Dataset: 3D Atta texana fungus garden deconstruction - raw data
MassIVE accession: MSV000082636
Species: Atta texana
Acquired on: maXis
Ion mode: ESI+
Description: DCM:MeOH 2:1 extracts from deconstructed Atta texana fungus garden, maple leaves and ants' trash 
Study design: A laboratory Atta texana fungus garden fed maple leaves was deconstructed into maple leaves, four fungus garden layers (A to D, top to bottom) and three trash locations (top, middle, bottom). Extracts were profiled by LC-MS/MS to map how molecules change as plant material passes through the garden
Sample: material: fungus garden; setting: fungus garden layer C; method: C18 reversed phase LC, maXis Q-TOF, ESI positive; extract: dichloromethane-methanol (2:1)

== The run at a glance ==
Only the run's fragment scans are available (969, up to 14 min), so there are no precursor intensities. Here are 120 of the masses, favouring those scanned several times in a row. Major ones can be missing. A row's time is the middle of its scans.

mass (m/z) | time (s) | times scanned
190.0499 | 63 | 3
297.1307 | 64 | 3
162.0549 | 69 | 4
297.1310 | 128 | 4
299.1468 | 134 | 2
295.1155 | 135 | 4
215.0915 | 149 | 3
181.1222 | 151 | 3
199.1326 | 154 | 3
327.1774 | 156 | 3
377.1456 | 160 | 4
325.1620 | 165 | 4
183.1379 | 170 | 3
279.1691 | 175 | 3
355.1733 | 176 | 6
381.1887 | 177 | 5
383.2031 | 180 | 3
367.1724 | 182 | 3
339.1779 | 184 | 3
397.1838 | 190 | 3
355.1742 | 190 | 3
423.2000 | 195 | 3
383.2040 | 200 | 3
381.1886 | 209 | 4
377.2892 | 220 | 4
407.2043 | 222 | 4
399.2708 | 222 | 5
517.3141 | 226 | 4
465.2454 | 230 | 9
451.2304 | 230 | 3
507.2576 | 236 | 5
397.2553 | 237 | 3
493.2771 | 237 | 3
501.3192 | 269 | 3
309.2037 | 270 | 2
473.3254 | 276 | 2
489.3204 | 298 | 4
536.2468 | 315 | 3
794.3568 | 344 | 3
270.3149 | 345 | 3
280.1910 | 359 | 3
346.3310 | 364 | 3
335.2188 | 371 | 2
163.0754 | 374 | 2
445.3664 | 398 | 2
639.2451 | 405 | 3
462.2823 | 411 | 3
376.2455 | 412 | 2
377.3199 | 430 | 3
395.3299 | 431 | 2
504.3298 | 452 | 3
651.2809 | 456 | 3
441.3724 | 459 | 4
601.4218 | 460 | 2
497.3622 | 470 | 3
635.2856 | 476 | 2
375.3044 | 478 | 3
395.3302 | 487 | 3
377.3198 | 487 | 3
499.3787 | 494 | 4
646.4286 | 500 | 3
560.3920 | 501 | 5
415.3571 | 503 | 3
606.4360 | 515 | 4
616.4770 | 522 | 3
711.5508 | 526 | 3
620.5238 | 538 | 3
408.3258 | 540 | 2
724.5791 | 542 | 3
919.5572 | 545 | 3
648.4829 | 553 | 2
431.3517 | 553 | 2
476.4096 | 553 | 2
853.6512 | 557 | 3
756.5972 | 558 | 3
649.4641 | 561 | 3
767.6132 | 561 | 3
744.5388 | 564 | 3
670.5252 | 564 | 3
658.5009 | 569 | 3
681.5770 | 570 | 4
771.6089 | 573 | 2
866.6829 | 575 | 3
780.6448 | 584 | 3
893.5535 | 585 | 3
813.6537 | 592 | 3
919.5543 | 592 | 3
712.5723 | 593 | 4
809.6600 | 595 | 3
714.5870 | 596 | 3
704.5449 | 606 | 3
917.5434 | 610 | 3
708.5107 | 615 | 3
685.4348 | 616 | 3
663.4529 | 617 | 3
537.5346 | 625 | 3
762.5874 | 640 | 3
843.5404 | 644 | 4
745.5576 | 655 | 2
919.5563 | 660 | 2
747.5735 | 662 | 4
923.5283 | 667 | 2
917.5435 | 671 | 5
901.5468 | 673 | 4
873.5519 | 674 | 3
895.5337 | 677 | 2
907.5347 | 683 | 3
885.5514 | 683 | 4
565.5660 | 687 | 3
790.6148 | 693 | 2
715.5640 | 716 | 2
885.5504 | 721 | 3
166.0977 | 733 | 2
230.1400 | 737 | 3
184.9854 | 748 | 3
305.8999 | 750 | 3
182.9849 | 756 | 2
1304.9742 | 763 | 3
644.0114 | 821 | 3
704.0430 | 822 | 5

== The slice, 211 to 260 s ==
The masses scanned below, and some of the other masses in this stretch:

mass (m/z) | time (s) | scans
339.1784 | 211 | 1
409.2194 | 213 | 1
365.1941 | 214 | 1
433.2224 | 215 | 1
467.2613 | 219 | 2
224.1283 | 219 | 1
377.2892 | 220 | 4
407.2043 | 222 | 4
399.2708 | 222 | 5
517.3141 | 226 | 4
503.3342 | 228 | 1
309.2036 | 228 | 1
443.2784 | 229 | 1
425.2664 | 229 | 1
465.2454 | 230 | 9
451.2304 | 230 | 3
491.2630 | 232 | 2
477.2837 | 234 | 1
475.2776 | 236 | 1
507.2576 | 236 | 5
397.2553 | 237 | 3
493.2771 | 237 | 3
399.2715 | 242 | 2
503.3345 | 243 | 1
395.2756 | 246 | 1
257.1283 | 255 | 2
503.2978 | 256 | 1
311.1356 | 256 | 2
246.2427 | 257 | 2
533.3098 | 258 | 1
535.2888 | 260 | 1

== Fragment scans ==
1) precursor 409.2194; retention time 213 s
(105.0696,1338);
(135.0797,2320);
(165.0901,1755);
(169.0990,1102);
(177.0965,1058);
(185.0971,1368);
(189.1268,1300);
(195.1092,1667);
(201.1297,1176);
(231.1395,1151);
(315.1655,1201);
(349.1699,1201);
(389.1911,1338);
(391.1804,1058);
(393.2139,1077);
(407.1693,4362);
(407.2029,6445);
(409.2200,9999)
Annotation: Ion formula probably C20H34NaO7+. This scan alone may not settle the call.

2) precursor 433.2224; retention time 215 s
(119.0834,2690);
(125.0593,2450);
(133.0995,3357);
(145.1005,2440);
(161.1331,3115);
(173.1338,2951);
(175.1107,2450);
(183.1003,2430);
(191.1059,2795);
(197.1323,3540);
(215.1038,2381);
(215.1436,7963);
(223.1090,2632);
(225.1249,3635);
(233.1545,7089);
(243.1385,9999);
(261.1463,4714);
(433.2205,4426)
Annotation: The ion is C24H33O7+.

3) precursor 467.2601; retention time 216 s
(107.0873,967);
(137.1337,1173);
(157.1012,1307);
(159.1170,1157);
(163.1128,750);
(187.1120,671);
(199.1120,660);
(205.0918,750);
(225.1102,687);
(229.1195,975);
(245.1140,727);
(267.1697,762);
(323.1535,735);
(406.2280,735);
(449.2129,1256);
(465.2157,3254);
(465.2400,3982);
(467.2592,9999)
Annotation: Ion formula probably C23H40NaO8+. This scan alone may not settle the call.

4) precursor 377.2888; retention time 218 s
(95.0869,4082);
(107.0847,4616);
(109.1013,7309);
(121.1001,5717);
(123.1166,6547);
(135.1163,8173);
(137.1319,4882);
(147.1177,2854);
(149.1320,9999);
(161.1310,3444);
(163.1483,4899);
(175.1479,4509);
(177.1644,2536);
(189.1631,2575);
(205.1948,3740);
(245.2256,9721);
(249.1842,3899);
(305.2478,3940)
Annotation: Ion formula probably C20H41O6+. This ion alone may not settle the call.

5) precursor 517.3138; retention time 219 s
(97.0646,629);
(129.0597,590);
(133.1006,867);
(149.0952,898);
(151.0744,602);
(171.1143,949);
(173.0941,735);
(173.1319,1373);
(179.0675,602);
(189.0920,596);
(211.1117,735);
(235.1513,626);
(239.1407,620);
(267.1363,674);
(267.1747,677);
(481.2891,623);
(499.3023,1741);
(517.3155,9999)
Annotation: Precursor loses H2O to 499.3023. The ion is C30H45O7+. This scan alone may not settle the call.

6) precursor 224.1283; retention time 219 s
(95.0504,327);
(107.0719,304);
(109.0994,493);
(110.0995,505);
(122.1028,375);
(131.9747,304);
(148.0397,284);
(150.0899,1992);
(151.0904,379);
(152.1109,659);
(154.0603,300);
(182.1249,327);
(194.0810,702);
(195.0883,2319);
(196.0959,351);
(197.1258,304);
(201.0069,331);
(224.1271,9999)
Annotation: Ion formula probably C12H18NO3+.

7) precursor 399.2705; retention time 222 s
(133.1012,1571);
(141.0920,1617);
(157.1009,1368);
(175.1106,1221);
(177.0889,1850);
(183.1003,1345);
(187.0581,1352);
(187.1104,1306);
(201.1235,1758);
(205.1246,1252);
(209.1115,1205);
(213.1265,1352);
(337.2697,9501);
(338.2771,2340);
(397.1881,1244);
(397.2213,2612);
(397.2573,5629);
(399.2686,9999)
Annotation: Small ions: 157.1009 C12H13+, 133.1012 C10H13+.

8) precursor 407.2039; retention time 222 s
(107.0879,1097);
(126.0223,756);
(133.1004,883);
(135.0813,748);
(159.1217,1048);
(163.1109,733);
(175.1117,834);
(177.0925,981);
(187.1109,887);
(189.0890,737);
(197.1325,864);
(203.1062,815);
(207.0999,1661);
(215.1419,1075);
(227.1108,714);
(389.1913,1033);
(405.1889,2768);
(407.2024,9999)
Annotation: Ion formula probably C20H32NaO7+.

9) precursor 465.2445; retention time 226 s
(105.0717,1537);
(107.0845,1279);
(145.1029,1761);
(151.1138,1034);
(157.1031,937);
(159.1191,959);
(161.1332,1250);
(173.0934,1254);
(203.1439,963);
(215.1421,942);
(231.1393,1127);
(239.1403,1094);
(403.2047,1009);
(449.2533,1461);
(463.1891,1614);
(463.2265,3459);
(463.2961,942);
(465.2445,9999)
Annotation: Ion formula probably C23H38NaO8+. This scan alone may not settle the call.

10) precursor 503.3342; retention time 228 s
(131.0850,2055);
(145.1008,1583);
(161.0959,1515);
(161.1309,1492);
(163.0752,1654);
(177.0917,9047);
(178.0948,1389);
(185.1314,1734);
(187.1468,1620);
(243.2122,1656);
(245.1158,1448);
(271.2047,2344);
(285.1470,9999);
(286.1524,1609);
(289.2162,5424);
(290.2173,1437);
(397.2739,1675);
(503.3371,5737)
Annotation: The ion is C30H47O6+. This scan alone may not settle the call.

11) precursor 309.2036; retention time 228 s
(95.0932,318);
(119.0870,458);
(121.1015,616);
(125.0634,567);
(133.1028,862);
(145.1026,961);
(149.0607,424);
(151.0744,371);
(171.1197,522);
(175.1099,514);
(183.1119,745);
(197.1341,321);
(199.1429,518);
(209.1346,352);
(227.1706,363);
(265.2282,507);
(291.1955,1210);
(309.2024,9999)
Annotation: Unknown.

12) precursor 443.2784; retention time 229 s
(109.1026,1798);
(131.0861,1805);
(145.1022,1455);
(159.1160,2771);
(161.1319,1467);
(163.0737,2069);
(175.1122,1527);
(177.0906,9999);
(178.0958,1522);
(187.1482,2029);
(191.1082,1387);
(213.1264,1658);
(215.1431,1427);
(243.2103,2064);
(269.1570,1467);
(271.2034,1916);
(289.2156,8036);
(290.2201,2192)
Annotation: Ion formula probably C27H39O5+.
Ranked candidates for C27H38O5 [M+H]+: CC(=CCc1cc(O)cc(C)c1O)CC(=O)CC1(C)CCCC1(C)C(=O)C=CC(C)(C)O: 0.18; CC(=CC(=O)CC(C)=CCc1cc(O)cc(C)c1O)CCCC(C)C(=O)C=CC(C)(C)O: 0.04; not listed: 0.78

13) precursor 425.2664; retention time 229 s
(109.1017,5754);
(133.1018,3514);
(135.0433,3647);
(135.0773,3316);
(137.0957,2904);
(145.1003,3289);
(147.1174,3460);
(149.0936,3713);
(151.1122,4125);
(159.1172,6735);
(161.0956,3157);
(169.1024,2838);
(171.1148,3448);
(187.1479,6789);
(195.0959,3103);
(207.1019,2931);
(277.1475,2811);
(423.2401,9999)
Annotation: Small ions: 159.1172 C12H15+, 151.1122 C10H15O+, 147.1174 C11H15+, 133.1018 C10H13+, 109.1017 C8H13+.

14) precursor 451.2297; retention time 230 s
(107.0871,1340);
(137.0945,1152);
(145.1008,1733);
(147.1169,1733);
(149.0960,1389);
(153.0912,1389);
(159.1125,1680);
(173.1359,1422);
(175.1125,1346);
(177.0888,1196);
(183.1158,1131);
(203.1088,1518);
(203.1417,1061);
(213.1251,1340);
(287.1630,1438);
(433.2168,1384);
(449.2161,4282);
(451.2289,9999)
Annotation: Ion formula probably C22H36NaO8+.

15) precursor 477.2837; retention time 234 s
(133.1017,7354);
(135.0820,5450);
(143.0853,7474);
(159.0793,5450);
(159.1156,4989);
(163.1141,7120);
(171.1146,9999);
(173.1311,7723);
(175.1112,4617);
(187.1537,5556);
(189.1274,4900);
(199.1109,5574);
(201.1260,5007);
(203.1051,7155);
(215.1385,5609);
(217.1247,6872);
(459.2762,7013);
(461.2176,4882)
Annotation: The ion is C27H41O7+.

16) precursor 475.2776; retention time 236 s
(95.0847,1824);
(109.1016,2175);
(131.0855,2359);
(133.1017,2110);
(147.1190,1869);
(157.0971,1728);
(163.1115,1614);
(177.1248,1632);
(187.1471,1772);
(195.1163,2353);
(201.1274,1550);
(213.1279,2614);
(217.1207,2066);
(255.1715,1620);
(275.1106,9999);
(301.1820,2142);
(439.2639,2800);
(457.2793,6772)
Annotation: Ion formula probably C26H39N2O6+. This scan alone may not settle the call.

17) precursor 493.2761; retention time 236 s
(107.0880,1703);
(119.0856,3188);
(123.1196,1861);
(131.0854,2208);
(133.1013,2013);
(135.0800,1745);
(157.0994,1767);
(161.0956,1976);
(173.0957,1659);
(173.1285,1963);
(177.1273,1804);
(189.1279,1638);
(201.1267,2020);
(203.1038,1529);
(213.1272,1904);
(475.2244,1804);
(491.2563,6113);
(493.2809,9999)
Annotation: Small ions: 173.1285 C8H17N2O2+, 133.1013 C10H13+, 131.0854 C10H11+, 119.0856 C9H11+.

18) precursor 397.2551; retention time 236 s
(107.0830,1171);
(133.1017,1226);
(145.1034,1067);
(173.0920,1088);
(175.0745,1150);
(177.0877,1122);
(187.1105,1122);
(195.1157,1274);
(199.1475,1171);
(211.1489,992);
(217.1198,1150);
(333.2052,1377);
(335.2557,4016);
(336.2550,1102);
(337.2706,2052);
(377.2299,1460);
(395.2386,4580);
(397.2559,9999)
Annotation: Small ions: 173.0920 C7H13N2O3+, 133.1017 C10H13+. Formula candidates: C18H33N6O4+ 0.08.

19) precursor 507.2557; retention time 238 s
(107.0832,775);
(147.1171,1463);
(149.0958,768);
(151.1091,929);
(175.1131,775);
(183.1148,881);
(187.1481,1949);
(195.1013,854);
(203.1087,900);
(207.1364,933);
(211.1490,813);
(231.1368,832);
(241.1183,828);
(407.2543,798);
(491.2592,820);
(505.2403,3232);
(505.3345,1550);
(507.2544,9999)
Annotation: Small ions: 147.1171 C11H15+.

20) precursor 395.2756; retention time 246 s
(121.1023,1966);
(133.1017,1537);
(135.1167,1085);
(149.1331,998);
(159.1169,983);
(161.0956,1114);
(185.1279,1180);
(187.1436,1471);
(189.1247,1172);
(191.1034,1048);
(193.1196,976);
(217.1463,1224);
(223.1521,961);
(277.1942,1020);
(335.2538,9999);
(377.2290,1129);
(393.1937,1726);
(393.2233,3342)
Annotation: Precursor loses C2H4O2 to 335.2538. C21H40NaO5+; most likely C21H40O5 as [M+Na]+. No structure assigned. This ion alone may not settle the call.

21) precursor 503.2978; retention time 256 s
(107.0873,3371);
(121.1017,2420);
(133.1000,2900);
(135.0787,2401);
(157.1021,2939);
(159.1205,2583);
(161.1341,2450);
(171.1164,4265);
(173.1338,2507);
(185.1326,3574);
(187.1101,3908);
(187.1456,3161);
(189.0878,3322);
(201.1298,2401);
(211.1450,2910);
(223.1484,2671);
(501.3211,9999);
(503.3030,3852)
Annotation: Ion formula probably C27H44NaO7+.

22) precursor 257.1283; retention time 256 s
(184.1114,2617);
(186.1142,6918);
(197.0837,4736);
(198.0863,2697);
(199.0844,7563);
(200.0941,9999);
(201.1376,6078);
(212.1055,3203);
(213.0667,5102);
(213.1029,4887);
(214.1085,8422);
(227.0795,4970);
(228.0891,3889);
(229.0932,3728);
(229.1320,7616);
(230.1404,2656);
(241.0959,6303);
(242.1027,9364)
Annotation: The ion is C15H17N2O2+. This scan alone may not settle the call.

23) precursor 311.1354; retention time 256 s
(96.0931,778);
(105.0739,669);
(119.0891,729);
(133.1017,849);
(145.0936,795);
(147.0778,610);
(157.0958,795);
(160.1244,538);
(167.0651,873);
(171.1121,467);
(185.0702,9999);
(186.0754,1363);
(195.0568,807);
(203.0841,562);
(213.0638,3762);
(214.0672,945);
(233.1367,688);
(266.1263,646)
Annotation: Ion formula probably C16H20N2NaO3+.

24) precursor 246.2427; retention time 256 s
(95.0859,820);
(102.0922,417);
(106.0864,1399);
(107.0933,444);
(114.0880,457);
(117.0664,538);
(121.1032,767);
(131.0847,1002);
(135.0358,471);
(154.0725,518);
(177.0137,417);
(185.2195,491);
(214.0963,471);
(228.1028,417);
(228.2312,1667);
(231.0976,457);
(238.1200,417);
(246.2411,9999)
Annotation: Precursor loses H2O to 228.2312. The ion is C14H32NO2+.

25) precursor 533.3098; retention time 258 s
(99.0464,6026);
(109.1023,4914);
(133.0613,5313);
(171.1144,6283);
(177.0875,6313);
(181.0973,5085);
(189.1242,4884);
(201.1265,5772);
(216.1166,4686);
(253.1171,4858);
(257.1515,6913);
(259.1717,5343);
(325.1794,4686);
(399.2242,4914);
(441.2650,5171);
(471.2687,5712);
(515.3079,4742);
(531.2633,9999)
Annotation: Ion formula probably C28H46NaO8+. This scan alone may not settle the call.

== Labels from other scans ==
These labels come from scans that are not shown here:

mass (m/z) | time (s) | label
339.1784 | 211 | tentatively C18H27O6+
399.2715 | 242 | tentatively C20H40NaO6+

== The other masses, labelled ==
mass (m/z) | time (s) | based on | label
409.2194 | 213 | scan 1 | tentatively C20H34NaO7+
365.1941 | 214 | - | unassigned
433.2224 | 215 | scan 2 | probably C24H33O7+
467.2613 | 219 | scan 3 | tentatively C23H40NaO8+
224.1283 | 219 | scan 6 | tentatively C12H18NO3+
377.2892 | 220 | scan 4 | tentatively C20H41O6+
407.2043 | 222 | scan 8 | tentatively C20H32NaO7+
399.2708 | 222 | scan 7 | unassigned
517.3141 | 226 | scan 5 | probably C30H45O7+
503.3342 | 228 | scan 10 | probably C30H47O6+
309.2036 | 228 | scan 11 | unassigned
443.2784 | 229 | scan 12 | tentatively C27H39O5+
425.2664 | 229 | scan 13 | unassigned
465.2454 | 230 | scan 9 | tentatively C23H38NaO8+
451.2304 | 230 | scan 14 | tentatively C22H36NaO8+
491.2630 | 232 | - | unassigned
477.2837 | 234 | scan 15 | probably C27H41O7+
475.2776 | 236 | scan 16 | tentatively C26H39N2O6+
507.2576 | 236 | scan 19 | unassigned
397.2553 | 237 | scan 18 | unassigned
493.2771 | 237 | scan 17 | unassigned
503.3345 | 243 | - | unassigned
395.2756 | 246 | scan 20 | probably C21H40O5 [M+Na]+
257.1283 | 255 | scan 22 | probably C15H17N2O2+
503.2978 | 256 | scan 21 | tentatively C27H44NaO7+
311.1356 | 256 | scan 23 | tentatively C16H20N2NaO3+
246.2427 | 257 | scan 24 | probably C14H32NO2+
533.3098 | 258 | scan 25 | tentatively C28H46NaO8+
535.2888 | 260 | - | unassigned